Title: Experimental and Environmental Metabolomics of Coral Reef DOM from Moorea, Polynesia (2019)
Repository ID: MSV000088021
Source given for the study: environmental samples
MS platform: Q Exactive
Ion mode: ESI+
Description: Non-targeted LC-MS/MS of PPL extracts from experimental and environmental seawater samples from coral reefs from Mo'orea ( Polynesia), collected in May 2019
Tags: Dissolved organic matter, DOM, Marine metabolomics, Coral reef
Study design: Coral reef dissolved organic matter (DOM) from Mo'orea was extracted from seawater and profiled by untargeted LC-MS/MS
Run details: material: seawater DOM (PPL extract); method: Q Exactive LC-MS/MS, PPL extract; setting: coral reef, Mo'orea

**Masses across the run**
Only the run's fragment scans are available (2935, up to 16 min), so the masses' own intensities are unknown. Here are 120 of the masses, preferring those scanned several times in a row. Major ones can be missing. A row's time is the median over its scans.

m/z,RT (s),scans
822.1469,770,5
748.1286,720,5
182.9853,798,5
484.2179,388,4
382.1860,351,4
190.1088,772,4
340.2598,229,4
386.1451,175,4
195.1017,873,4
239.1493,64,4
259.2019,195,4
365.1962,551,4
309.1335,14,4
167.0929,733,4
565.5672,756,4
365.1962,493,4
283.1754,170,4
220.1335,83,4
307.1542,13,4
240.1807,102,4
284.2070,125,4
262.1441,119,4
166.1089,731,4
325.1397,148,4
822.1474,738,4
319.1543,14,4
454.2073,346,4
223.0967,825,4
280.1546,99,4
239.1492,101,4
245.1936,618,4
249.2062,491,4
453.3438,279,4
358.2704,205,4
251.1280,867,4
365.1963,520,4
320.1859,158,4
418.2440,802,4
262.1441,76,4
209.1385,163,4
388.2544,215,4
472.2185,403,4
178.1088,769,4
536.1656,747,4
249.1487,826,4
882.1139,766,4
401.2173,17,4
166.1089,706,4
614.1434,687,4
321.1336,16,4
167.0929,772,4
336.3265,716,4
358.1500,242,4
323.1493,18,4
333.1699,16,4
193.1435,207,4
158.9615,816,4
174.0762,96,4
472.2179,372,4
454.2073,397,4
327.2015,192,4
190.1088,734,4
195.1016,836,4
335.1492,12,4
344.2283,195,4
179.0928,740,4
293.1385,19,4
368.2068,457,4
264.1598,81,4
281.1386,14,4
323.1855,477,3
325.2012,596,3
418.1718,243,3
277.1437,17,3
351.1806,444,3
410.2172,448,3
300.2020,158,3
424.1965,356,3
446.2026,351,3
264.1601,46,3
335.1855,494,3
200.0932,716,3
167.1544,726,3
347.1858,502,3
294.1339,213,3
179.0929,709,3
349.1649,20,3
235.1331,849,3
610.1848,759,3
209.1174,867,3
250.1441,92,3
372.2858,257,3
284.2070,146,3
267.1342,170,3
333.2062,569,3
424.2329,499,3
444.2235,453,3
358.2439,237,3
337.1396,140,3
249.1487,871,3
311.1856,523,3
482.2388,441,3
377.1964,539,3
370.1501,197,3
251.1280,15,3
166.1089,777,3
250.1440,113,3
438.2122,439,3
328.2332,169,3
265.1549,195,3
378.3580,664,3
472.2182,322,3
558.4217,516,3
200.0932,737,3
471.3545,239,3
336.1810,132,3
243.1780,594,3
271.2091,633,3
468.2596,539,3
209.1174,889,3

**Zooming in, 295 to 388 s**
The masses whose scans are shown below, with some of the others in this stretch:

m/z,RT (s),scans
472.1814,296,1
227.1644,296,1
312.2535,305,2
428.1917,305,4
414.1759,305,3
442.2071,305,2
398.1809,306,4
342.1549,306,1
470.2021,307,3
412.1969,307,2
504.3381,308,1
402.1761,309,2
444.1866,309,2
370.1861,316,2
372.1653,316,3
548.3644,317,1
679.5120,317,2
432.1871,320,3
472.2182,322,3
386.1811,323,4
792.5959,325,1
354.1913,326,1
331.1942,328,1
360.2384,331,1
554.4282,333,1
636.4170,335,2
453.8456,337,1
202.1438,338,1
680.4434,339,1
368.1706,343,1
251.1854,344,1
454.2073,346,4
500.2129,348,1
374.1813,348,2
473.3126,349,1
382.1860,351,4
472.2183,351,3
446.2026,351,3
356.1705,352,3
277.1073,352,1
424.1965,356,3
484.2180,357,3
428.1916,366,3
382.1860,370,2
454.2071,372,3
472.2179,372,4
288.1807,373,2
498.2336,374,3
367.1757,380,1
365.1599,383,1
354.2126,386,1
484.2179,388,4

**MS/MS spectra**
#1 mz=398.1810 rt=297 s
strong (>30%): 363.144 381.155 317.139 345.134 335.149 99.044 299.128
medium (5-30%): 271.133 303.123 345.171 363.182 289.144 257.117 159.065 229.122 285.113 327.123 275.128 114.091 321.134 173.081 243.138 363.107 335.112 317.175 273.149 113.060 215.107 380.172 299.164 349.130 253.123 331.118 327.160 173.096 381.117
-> Ion formula C19H28NO8+; adduct and structure open.
Peaks:
- 381.155 = C19H25O8+ loss of NH3
- 380.172 = C19H26NO7+ loss of H2O
- 363.144 = C19H23O7+ loss of H2O + NH3
- 349.130 = C18H21O7+
- 345.134 = C19H21O6+ loss of 2 H2O + NH3
- 335.149 = C18H23O6+ loss of CH5NO2
- 335.112 = C17H19O7+
- 331.118 = C18H19O6+
- 327.123 = C19H19O5+
- 321.134 = C17H21O6+ loss of C2H7NO2
- 317.139 = C18H21O5+
- 303.123 = C17H19O5+
- 299.128 = C18H19O4+
- 289.144 = C17H21O4+
- 285.113 = C17H17O4+
- 275.128 = C16H19O4+
- 273.149 = C17H21O3+
- 271.133 = C17H19O3+
- 257.117 = C16H17O3+
- 253.123 = C17H17O2+
- 243.138 = C16H19O2+
- 229.122 = C15H17O2+
- 215.107 = C14H15O2+
- 173.096 = C12H13O+
- 173.081 = C8H13O4+
- 159.065 = C7H11O4+
- 113.060 = C6H9O2+
- 99.044 = C5H7O2+

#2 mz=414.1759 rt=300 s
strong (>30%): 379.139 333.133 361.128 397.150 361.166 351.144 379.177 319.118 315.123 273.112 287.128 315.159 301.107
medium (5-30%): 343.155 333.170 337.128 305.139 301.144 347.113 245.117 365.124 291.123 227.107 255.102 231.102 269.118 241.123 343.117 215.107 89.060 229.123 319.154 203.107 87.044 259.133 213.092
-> C19H28NO9+; most likely C19H24O9 as [M+NH4]+. No structure assigned.
Peaks:
- 397.150 = C19H25O9+ loss of NH3
- 379.139 = C19H23O8+ loss of H2O + NH3
- 365.124 = C18H21O8+
- 361.128 = C19H21O7+ loss of 2 H2O + NH3
- 351.144 = C18H23O7+ loss of CH5NO2
- 347.113 = C18H19O7+
- 343.117 = C19H19O6+
- 337.128 = C17H21O7+ loss of C2H7NO2
- 333.133 = C18H21O6+
- 319.154 = C18H23O5+ loss of CH5NO4
- 319.118 = C17H19O6+
- 315.123 = C18H19O5+
- 305.139 = C17H21O5+
- 301.144 = C18H21O4+
- 301.107 = C17H17O5+
- 291.123 = C16H19O5+
- 287.128 = C17H19O4+
- 273.112 = C16H17O4+
- 269.118 = C17H17O3+
- 259.133 = C16H19O3+
- 255.102 = C16H15O3+
- 245.117 = C15H17O3+
- 241.123 = C16H17O2+
- 231.102 = C14H15O3+
- 229.123 = C15H17O2+
- 227.107 = C15H15O2+
- 215.107 = C14H15O2+
- 213.092 = C14H13O2+
- 203.107 = C13H15O2+
- 89.060 = C4H9O2+
- 87.044 = C4H7O2+

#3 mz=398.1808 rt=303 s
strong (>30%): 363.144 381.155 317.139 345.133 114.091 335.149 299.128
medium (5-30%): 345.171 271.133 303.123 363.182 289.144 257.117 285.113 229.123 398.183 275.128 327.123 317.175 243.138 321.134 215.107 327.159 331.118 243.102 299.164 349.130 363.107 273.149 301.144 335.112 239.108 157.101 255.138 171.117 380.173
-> Ion formula C19H28NO8+; adduct and structure open.
Peaks:
- 398.183 = precursor
- 381.155 = C19H25O8+ loss of NH3
- 363.144 = C19H23O7+ loss of H2O + NH3
- 345.133 = C19H21O6+ loss of 2 H2O + NH3
- 335.149 = C18H23O6+ loss of CH5NO2
- 335.112 = C17H19O7+
- 331.118 = C18H19O6+
- 327.123 = C19H19O5+
- 321.134 = C17H21O6+ loss of C2H7NO2
- 317.139 = C18H21O5+
- 303.123 = C17H19O5+
- 301.144 = C18H21O4+
- 299.128 = C18H19O4+
- 289.144 = C17H21O4+
- 285.113 = C17H17O4+
- 275.128 = C16H19O4+
- 273.149 = C17H21O3+
- 271.133 = C17H19O3+
- 257.117 = C16H17O3+
- 255.138 = C17H19O2+
- 243.138 = C16H19O2+
- 239.108 = C16H15O2+
- 229.123 = C15H17O2+
- 215.107 = C14H15O2+
- 171.117 = C13H15+
- 157.101 = C12H13+

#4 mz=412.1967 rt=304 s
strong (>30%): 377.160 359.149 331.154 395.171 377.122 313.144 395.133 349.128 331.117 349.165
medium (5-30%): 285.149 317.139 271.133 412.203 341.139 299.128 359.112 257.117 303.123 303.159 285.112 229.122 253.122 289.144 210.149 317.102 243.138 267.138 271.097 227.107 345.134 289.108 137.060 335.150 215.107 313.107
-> C20H30NO8+; most likely C20H26O8 as [M+NH4]+. No structure assigned.
Peaks:
- 395.171 = C20H27O8+ loss of NH3
- 377.160 = C20H25O7+ loss of H2O + NH3
- 359.149 = C20H23O6+ loss of 2 H2O + NH3
- 349.165 = C19H25O6+ loss of CH5NO2
- 349.128 = C18H21O7+
- 345.134 = C19H21O6+
- 341.139 = C20H21O5+
- 335.150 = C18H23O6+ loss of C2H7NO2
- 331.154 = C19H23O5+
- 331.117 = C18H19O6+
- 317.139 = C18H21O5+
- 317.102 = C17H17O6+
- 313.144 = C19H21O4+
- 313.107 = C18H17O5+
- 303.159 = C18H23O4+
- 303.123 = C17H19O5+
- 299.128 = C18H19O4+
- 289.144 = C17H21O4+
- 285.149 = C18H21O3+
- 285.112 = C17H17O4+
- 271.133 = C17H19O3+
- 267.138 = C18H19O2+
- 253.122 = C17H17O2+
- 243.138 = C16H19O2+
- 229.122 = C15H17O2+
- 215.107 = C14H15O2+
- 210.149 = C12H20NO2+
- 137.060 = C8H9O2+

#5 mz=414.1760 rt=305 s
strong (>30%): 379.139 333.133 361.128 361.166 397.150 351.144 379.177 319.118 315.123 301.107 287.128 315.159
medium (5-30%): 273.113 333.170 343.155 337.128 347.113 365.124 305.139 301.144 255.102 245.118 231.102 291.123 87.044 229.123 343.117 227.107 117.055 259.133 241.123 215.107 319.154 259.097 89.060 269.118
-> C19H28NO9+; most likely C19H24O9 as [M+NH4]+. No structure assigned.
Peaks:
- 397.150 = C19H25O9+ loss of NH3
- 379.139 = C19H23O8+ loss of H2O + NH3
- 365.124 = C18H21O8+
- 361.128 = C19H21O7+ loss of 2 H2O + NH3
- 351.144 = C18H23O7+ loss of CH5NO2
- 347.113 = C18H19O7+
- 343.117 = C19H19O6+
- 337.128 = C17H21O7+ loss of C2H7NO2
- 333.133 = C18H21O6+
- 319.154 = C18H23O5+ loss of CH5NO4
- 319.118 = C17H19O6+
- 315.123 = C18H19O5+
- 305.139 = C17H21O5+
- 301.144 = C18H21O4+
- 301.107 = C17H17O5+
- 291.123 = C16H19O5+
- 287.128 = C17H19O4+
- 273.113 = C16H17O4+
- 269.118 = C17H17O3+
- 259.133 = C16H19O3+
- 255.102 = C16H15O3+
- 245.118 = C15H17O3+
- 241.123 = C16H17O2+
- 231.102 = C14H15O3+
- 229.123 = C15H17O2+
- 227.107 = C15H15O2+
- 215.107 = C14H15O2+
- 117.055 = C5H9O3+
- 89.060 = C4H9O2+
- 87.044 = C4H7O2+

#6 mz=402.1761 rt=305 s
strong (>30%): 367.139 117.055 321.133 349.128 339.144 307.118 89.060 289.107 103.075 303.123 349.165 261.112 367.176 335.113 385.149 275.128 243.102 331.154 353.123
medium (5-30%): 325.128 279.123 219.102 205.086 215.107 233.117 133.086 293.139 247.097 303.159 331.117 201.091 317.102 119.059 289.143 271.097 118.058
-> C18H28NO9+; most likely C18H24O9 as [M+NH4]+. No structure assigned.
Peaks:
- 385.149 = C18H25O9+ loss of NH3
- 367.139 = C18H23O8+ loss of H2O + NH3
- 353.123 = C17H21O8+
- 349.128 = C18H21O7+ loss of 2 H2O + NH3
- 339.144 = C17H23O7+ loss of CH5NO2
- 335.113 = C17H19O7+
- 331.117 = C18H19O6+
- 325.128 = C16H21O7+ loss of C2H7NO2
- 321.133 = C17H21O6+
- 317.102 = C17H17O6+
- 307.118 = C16H19O6+
- 303.123 = C17H19O5+
- 293.139 = C16H21O5+
- 289.143 = C17H21O4+
- 289.107 = C16H17O5+
- 279.123 = C15H19O5+
- 275.128 = C16H19O4+
- 271.097 = C16H15O4+
- 261.112 = C15H17O4+
- 243.102 = C15H15O3+
- 233.117 = C14H17O3+
- 219.102 = C13H15O3+
- 215.107 = C14H15O2+
- 205.086 = C12H13O3+
- 201.091 = C13H13O2+
- 133.086 = C6H13O3+
- 117.055 = C5H9O3+
- 103.075 = C5H11O2+
- 89.060 = C4H9O2+

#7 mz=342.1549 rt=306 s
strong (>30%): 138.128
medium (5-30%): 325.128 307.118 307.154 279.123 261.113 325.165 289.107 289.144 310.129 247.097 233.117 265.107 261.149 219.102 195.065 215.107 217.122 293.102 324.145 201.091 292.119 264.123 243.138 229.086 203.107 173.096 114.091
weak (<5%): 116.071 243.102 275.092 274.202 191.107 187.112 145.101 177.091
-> Ion formula C16H24NO7+; adduct and structure open.
Peaks:
- 325.128 = C16H21O7+ loss of NH3
- 324.145 = C16H22NO6+ loss of H2O
- 310.129 = C15H20NO6+ loss of CH4O
- 307.118 = C16H19O6+ loss of H2O + NH3
- 293.102 = C15H17O6+
- 292.119 = C15H18NO5+
- 289.107 = C16H17O5+ loss of 2 H2O + NH3
- 279.123 = C15H19O5+ loss of CH5NO2
- 275.092 = C15H15O5+
- 265.107 = C14H17O5+ loss of C2H7NO2
- 264.123 = C14H18NO4+ loss of C2H6O3
- 261.113 = C15H17O4+
- 247.097 = C14H15O4+
- 243.102 = C15H15O3+
- 233.117 = C14H17O3+
- 229.086 = C14H13O3+
- 219.102 = C13H15O3+
- 217.122 = C14H17O2+
- 215.107 = C14H15O2+
- 203.107 = C13H15O2+
- 201.091 = C13H13O2+
- 195.065 = C10H11O4+
- 191.107 = C12H15O2+
- 187.112 = C13H15O+
- 177.091 = C11H13O2+
- 173.096 = C12H13O+
- 145.101 = C11H13+

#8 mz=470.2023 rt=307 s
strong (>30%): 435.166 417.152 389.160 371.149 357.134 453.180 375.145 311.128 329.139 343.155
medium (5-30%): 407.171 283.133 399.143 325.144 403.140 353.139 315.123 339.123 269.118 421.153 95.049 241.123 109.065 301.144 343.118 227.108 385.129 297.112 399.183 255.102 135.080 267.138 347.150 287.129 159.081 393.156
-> C22H32NO10+; most likely C22H28O10 as [M+NH4]+. No structure assigned.
Peaks:
- 435.166 = C22H27O9+ loss of H2O + NH3
- 407.171 = C21H27O8+ loss of CH5NO2
- 403.140 = C21H23O8+
- 399.143 = C22H23O7+
- 389.160 = C21H25O7+
- 385.129 = C21H21O7+
- 375.145 = C20H23O7+
- 371.149 = C21H23O6+
- 357.134 = C20H21O6+
- 353.139 = C21H21O5+
- 347.150 = C19H23O6+
- 343.155 = C20H23O5+
- 343.118 = C19H19O6+
- 339.123 = C20H19O5+
- 329.139 = C19H21O5+
- 325.144 = C20H21O4+
- 311.128 = C19H19O4+
- 301.144 = C18H21O4+
- 287.129 = C17H19O4+
- 255.102 = C16H15O3+
- 241.123 = C16H17O2+
- 227.108 = C15H15O2+
- 159.081 = C11H11O+
- 135.080 = C9H11O+
- 109.065 = C7H9O+
- 95.049 = C6H7O+

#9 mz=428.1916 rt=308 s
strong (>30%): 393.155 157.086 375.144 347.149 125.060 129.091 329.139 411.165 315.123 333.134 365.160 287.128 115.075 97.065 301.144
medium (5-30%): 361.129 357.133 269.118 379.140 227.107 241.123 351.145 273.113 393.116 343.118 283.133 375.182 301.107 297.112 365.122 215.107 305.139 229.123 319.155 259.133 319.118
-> C20H30NO9+; most likely C20H26O9 as [M+NH4]+. No structure assigned.
Peaks:
- 411.165 = C20H27O9+ loss of NH3
- 393.155 = C20H25O8+ loss of H2O + NH3
- 379.140 = C19H23O8+
- 375.144 = C20H23O7+ loss of 2 H2O + NH3
- 365.160 = C19H25O7+ loss of CH5NO2
- 361.129 = C19H21O7+
- 357.133 = C20H21O6+
- 351.145 = C18H23O7+ loss of C2H7NO2
- 347.149 = C19H23O6+
- 343.118 = C19H19O6+
- 333.134 = C18H21O6+
- 329.139 = C19H21O5+
- 319.155 = C18H23O5+
- 319.118 = C17H19O6+
- 315.123 = C18H19O5+
- 305.139 = C17H21O5+
- 301.144 = C18H21O4+
- 301.107 = C17H17O5+
- 297.112 = C18H17O4+
- 287.128 = C17H19O4+
- 283.133 = C18H19O3+
- 269.118 = C17H17O3+
- 259.133 = C16H19O3+
- 229.123 = C15H17O2+
- 227.107 = C15H15O2+
- 215.107 = C14H15O2+
- 157.086 = C8H13O3+
- 129.091 = C7H13O2+
- 125.060 = C7H9O2+
- 115.075 = C6H11O2+
- 97.065 = C6H9O+

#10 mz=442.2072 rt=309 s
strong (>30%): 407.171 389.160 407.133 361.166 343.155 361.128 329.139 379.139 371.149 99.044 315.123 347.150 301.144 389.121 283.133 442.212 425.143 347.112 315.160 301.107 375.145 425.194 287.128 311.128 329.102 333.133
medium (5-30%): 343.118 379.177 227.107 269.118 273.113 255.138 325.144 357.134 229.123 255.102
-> C21H32NO9+; most likely C21H28O9 as [M+NH4]+. No structure assigned.
Peaks:
- 442.212 = precursor
- 407.171 = C21H27O8+ loss of H2O + NH3
- 389.160 = C21H25O7+ loss of 2 H2O + NH3
- 379.177 = C20H27O7+ loss of CH5NO2
- 379.139 = C19H23O8+
- 375.145 = C20H23O7+
- 371.149 = C21H23O6+
- 361.166 = C20H25O6+
- 361.128 = C19H21O7+
- 357.134 = C20H21O6+
- 347.150 = C19H23O6+
- 347.112 = C18H19O7+
- 343.155 = C20H23O5+
- 343.118 = C19H19O6+
- 333.133 = C18H21O6+
- 329.139 = C19H21O5+
- 329.102 = C18H17O6+
- 325.144 = C20H21O4+
- 315.160 = C19H23O4+
- 315.123 = C18H19O5+
- 311.128 = C19H19O4+
- 301.144 = C18H21O4+
- 283.133 = C18H19O3+
- 229.123 = C15H17O2+
- 227.107 = C15H15O2+
- 99.044 = C5H7O2+

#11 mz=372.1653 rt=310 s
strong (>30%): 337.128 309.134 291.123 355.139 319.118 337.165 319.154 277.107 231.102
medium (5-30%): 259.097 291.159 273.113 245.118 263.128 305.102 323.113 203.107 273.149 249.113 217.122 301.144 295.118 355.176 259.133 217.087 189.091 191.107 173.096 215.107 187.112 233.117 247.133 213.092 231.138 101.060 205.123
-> C17H26NO8+; most likely C17H22O8 as [M+NH4]+. No structure assigned.
Peaks:
- 355.139 = C17H23O8+ loss of NH3
- 337.128 = C17H21O7+ loss of H2O + NH3
- 323.113 = C16H19O7+
- 319.118 = C17H19O6+ loss of 2 H2O + NH3
- 309.134 = C16H21O6+ loss of CH5NO2
- 305.102 = C16H17O6+
- 295.118 = C15H19O6+ loss of C2H7NO2
- 291.123 = C16H19O5+
- 277.107 = C15H17O5+
- 273.113 = C16H17O4+
- 263.128 = C15H19O4+
- 259.133 = C16H19O3+
- 259.097 = C15H15O4+
- 249.113 = C14H17O4+
- 247.133 = C15H19O3+
- 245.118 = C15H17O3+
- 233.117 = C14H17O3+
- 231.138 = C15H19O2+
- 231.102 = C14H15O3+
- 217.122 = C14H17O2+
- 215.107 = C14H15O2+
- 213.092 = C14H13O2+
- 205.123 = C13H17O2+
- 203.107 = C13H15O2+
- 191.107 = C12H15O2+
- 189.091 = C12H13O2+
- 187.112 = C13H15O+
- 173.096 = C12H13O+
- 101.060 = C5H9O2+

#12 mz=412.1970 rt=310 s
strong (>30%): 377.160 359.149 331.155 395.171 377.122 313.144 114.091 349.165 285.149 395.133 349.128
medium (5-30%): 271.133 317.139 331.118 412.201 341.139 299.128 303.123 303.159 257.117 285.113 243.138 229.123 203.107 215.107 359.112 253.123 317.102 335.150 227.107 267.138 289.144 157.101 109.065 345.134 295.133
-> Ion formula C20H30NO8+; adduct and structure open.
Peaks:
- 412.201 = precursor
- 395.171 = C20H27O8+ loss of NH3
- 377.160 = C20H25O7+ loss of H2O + NH3
- 359.149 = C20H23O6+ loss of 2 H2O + NH3
- 349.165 = C19H25O6+ loss of CH5NO2
- 349.128 = C18H21O7+
- 345.134 = C19H21O6+
- 341.139 = C20H21O5+
- 335.150 = C18H23O6+ loss of C2H7NO2
- 331.155 = C19H23O5+
- 331.118 = C18H19O6+
- 317.139 = C18H21O5+
- 317.102 = C17H17O6+
- 313.144 = C19H21O4+
- 303.159 = C18H23O4+
- 303.123 = C17H19O5+
- 299.128 = C18H19O4+
- 295.133 = C19H19O3+
- 289.144 = C17H21O4+
- 285.149 = C18H21O3+
- 285.113 = C17H17O4+
- 271.133 = C17H19O3+
- 267.138 = C18H19O2+
- 253.123 = C17H17O2+
- 243.138 = C16H19O2+
- 229.123 = C15H17O2+
- 215.107 = C14H15O2+
- 203.107 = C13H15O2+
- 157.101 = C12H13+
- 109.065 = C7H9O+

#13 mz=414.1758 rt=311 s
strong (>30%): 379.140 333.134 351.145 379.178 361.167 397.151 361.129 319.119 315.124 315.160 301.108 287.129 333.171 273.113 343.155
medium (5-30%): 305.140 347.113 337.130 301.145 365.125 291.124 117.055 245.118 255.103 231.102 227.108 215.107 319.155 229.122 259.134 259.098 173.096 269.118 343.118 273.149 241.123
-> C19H28NO9+; most likely C19H24O9 as [M+NH4]+. No structure assigned.
Peaks:
- 397.151 = C19H25O9+ loss of NH3
- 379.140 = C19H23O8+ loss of H2O + NH3
- 365.125 = C18H21O8+
- 361.129 = C19H21O7+ loss of 2 H2O + NH3
- 351.145 = C18H23O7+ loss of CH5NO2
- 347.113 = C18H19O7+
- 343.118 = C19H19O6+
- 337.130 = C17H21O7+ loss of C2H7NO2
- 333.134 = C18H21O6+
- 319.155 = C18H23O5+ loss of CH5NO4
- 319.119 = C17H19O6+
- 315.124 = C18H19O5+
- 305.140 = C17H21O5+
- 301.145 = C18H21O4+
- 301.108 = C17H17O5+
- 291.124 = C16H19O5+
- 287.129 = C17H19O4+
- 273.149 = C17H21O3+
- 273.113 = C16H17O4+
- 269.118 = C17H17O3+
- 259.134 = C16H19O3+
- 255.103 = C16H15O3+
- 245.118 = C15H17O3+
- 241.123 = C16H17O2+
- 231.102 = C14H15O3+
- 229.122 = C15H17O2+
- 227.108 = C15H15O2+
- 215.107 = C14H15O2+
- 173.096 = C12H13O+
- 117.055 = C5H9O3+

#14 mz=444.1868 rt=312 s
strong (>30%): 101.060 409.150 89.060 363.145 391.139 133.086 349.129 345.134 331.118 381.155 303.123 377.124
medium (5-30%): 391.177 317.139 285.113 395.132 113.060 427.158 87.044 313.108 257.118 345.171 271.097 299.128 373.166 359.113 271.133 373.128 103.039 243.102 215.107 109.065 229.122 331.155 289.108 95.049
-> C20H30NO10+; most likely C20H26O10 as [M+NH4]+. No structure assigned.
Peaks:
- 409.150 = C20H25O9+ loss of H2O + NH3
- 391.139 = C20H23O8+ loss of 2 H2O + NH3
- 381.155 = C19H25O8+ loss of CH5NO2
- 377.124 = C19H21O8+
- 373.128 = C20H21O7+
- 363.145 = C19H23O7+
- 359.113 = C19H19O7+
- 349.129 = C18H21O7+
- 345.134 = C19H21O6+
- 331.155 = C19H23O5+
- 331.118 = C18H19O6+
- 317.139 = C18H21O5+
- 313.108 = C18H17O5+
- 303.123 = C17H19O5+
- 299.128 = C18H19O4+
- 285.113 = C17H17O4+
- 271.133 = C17H19O3+
- 243.102 = C15H15O3+
- 229.122 = C15H17O2+
- 215.107 = C14H15O2+
- 133.086 = C6H13O3+
- 113.060 = C6H9O2+
- 109.065 = C7H9O+
- 103.039 = C4H7O3+
- 101.060 = C5H9O2+
- 95.049 = C6H7O+
- 89.060 = C4H9O2+
- 87.044 = C4H7O2+

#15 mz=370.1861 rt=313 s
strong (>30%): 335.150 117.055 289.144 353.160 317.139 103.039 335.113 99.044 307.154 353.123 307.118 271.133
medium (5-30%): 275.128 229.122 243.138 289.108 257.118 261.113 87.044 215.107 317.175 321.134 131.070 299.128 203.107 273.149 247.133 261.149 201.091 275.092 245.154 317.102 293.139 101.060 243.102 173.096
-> C18H28NO7+; most likely C18H24O7 as [M+NH4]+. No structure assigned.
Peaks:
- 353.160 = C18H25O7+ loss of NH3
- 335.150 = C18H23O6+ loss of H2O + NH3
- 321.134 = C17H21O6+
- 317.139 = C18H21O5+ loss of 2 H2O + NH3
- 307.154 = C17H23O5+ loss of CH5NO2
- 307.118 = C16H19O6+
- 299.128 = C18H19O4+
- 293.139 = C16H21O5+ loss of C2H7NO2
- 289.144 = C17H21O4+
- 289.108 = C16H17O5+
- 275.128 = C16H19O4+
- 275.092 = C15H15O5+
- 273.149 = C17H21O3+
- 271.133 = C17H19O3+
- 261.149 = C16H21O3+
- 261.113 = C15H17O4+
- 257.118 = C16H17O3+
- 247.133 = C15H19O3+
- 245.154 = C16H21O2+
- 243.138 = C16H19O2+
- 243.102 = C15H15O3+
- 229.122 = C15H17O2+
- 203.107 = C13H15O2+
- 201.091 = C13H13O2+
- 173.096 = C12H13O+
- 131.070 = C6H11O3+
- 117.055 = C5H9O3+
- 103.039 = C4H7O3+
- 101.060 = C5H9O2+
- 99.044 = C5H7O2+
- 87.044 = C4H7O2+

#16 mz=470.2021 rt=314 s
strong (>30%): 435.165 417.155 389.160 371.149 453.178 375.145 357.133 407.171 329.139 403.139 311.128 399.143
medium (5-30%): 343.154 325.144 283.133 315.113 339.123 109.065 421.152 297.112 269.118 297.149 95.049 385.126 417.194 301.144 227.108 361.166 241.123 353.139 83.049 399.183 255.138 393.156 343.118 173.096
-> C22H32NO10+; most likely C22H28O10 as [M+NH4]+. No structure assigned.
Peaks:
- 435.165 = C22H27O9+ loss of H2O + NH3
- 417.155 = C22H25O8+ loss of 2 H2O + NH3
- 407.171 = C21H27O8+ loss of CH5NO2
- 403.139 = C21H23O8+
- 399.143 = C22H23O7+
- 389.160 = C21H25O7+
- 375.145 = C20H23O7+
- 371.149 = C21H23O6+
- 361.166 = C20H25O6+
- 357.133 = C20H21O6+
- 353.139 = C21H21O5+
- 343.154 = C20H23O5+
- 343.118 = C19H19O6+
- 339.123 = C20H19O5+
- 329.139 = C19H21O5+
- 325.144 = C20H21O4+
- 311.128 = C19H19O4+
- 301.144 = C18H21O4+
- 297.149 = C19H21O3+
- 255.138 = C17H19O2+
- 241.123 = C16H17O2+
- 227.108 = C15H15O2+
- 173.096 = C12H13O+
- 109.065 = C7H9O+
- 95.049 = C6H7O+
- 83.049 = C5H7O+

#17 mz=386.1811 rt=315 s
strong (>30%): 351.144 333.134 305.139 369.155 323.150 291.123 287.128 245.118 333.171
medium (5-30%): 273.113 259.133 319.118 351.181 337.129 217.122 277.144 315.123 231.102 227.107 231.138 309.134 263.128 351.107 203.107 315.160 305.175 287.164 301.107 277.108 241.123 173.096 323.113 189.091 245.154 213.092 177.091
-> C18H28NO8+; most likely C18H24O8 as [M+NH4]+. No structure assigned.
Peaks:
- 369.155 = C18H25O8+ loss of NH3
- 351.144 = C18H23O7+ loss of H2O + NH3
- 337.129 = C17H21O7+
- 333.134 = C18H21O6+ loss of 2 H2O + NH3
- 323.150 = C17H23O6+ loss of CH5NO2
- 323.113 = C16H19O7+
- 319.118 = C17H19O6+
- 315.123 = C18H19O5+
- 309.134 = C16H21O6+ loss of C2H7NO2
- 305.139 = C17H21O5+
- 301.107 = C17H17O5+
- 291.123 = C16H19O5+
- 287.128 = C17H19O4+
- 277.144 = C16H21O4+
- 277.108 = C15H17O5+
- 273.113 = C16H17O4+
- 263.128 = C15H19O4+
- 259.133 = C16H19O3+
- 245.154 = C16H21O2+
- 245.118 = C15H17O3+
- 241.123 = C16H17O2+
- 231.138 = C15H19O2+
- 227.107 = C15H15O2+
- 217.122 = C14H17O2+
- 203.107 = C13H15O2+
- 189.091 = C12H13O2+
- 177.091 = C11H13O2+
- 173.096 = C12H13O+

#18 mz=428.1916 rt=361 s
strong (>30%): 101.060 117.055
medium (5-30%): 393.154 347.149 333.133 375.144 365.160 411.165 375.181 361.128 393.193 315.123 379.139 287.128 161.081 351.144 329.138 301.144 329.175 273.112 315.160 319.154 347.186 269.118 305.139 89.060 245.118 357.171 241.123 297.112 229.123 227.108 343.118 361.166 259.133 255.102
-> C20H30NO9+; most likely C20H26O9 as [M+NH4]+. No structure assigned.
Peaks:
- 411.165 = C20H27O9+ loss of NH3
- 393.154 = C20H25O8+ loss of H2O + NH3
- 379.139 = C19H23O8+
- 375.144 = C20H23O7+ loss of 2 H2O + NH3
- 365.160 = C19H25O7+ loss of CH5NO2
- 361.128 = C19H21O7+
- 351.144 = C18H23O7+ loss of C2H7NO2
- 347.149 = C19H23O6+
- 343.118 = C19H19O6+
- 333.133 = C18H21O6+
- 329.138 = C19H21O5+
- 319.154 = C18H23O5+
- 315.160 = C19H23O4+
- 315.123 = C18H19O5+
- 305.139 = C17H21O5+
- 301.144 = C18H21O4+
- 297.112 = C18H17O4+
- 287.128 = C17H19O4+
- 269.118 = C17H17O3+
- 259.133 = C16H19O3+
- 245.118 = C15H17O3+
- 229.123 = C15H17O2+
- 227.108 = C15H15O2+
- 161.081 = C7H13O4+
- 117.055 = C5H9O3+
- 101.060 = C5H9O2+
- 89.060 = C4H9O2+

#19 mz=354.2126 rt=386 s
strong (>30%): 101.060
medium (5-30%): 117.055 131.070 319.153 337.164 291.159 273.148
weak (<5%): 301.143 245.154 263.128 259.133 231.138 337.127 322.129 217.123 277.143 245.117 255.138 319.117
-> C15H32NO8+; most likely C15H28O8 as [M+NH4]+. No structure assigned.
Peaks:
- 131.070 = C6H11O3+
- 117.055 = C5H9O3+
- 101.060 = C5H9O2+

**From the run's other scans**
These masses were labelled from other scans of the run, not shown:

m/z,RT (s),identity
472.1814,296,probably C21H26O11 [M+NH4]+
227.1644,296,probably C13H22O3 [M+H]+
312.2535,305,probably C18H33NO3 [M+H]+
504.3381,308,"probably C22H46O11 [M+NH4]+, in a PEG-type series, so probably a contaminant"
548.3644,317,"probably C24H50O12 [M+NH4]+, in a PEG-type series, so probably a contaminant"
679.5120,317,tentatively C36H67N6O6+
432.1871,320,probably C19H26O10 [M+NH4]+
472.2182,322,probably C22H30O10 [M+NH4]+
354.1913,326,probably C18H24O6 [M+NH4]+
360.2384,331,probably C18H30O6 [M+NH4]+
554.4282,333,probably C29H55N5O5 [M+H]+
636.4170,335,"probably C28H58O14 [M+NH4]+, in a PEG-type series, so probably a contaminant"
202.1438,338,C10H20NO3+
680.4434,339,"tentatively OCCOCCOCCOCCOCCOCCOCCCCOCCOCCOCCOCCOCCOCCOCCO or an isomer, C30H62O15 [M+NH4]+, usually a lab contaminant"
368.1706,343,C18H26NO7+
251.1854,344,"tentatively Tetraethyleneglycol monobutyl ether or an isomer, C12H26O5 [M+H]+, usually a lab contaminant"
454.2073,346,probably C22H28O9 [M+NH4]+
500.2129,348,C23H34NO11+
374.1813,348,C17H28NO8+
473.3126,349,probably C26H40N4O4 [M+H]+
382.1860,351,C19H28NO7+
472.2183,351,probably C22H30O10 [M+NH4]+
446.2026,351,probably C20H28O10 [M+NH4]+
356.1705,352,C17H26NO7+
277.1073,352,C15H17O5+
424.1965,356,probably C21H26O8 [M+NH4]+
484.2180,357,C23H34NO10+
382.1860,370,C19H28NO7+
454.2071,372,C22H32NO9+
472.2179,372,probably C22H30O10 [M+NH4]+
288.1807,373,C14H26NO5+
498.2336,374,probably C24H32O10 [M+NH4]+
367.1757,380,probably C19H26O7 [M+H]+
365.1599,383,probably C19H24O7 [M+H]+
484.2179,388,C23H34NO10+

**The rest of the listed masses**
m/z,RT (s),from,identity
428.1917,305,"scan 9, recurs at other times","probably C20H26O9 [M+NH4]+ (perhaps background, or a peak's tail)"
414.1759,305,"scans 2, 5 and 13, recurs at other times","probably C19H24O9 [M+NH4]+ (perhaps background, or a peak's tail)"
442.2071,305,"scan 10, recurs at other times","probably C21H28O9 [M+NH4]+ (perhaps background, or a peak's tail)"
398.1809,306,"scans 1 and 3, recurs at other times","C19H28NO8+ (perhaps background, or a peak's tail)"
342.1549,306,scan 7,C16H24NO7+
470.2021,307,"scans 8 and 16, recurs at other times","probably C22H28O10 [M+NH4]+ (perhaps background, or a peak's tail)"
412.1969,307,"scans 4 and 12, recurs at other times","probably C20H26O8 [M+NH4]+ (perhaps background, or a peak's tail)"
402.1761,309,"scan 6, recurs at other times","probably C18H24O9 [M+NH4]+ (perhaps background, or a peak's tail)"
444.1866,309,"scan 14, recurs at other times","probably C20H26O10 [M+NH4]+ (perhaps background, or a peak's tail)"
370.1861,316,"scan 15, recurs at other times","probably C18H24O7 [M+NH4]+ (perhaps background, or a peak's tail)"
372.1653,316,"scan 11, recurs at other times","probably C17H22O8 [M+NH4]+ (perhaps background, or a peak's tail)"
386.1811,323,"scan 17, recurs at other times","probably C18H24O8 [M+NH4]+ (perhaps background, or a peak's tail)"
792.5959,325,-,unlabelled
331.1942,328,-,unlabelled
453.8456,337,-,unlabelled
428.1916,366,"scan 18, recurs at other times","probably C20H26O9 [M+NH4]+ (perhaps background, or a peak's tail)"
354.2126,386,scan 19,probably C15H28O8 [M+NH4]+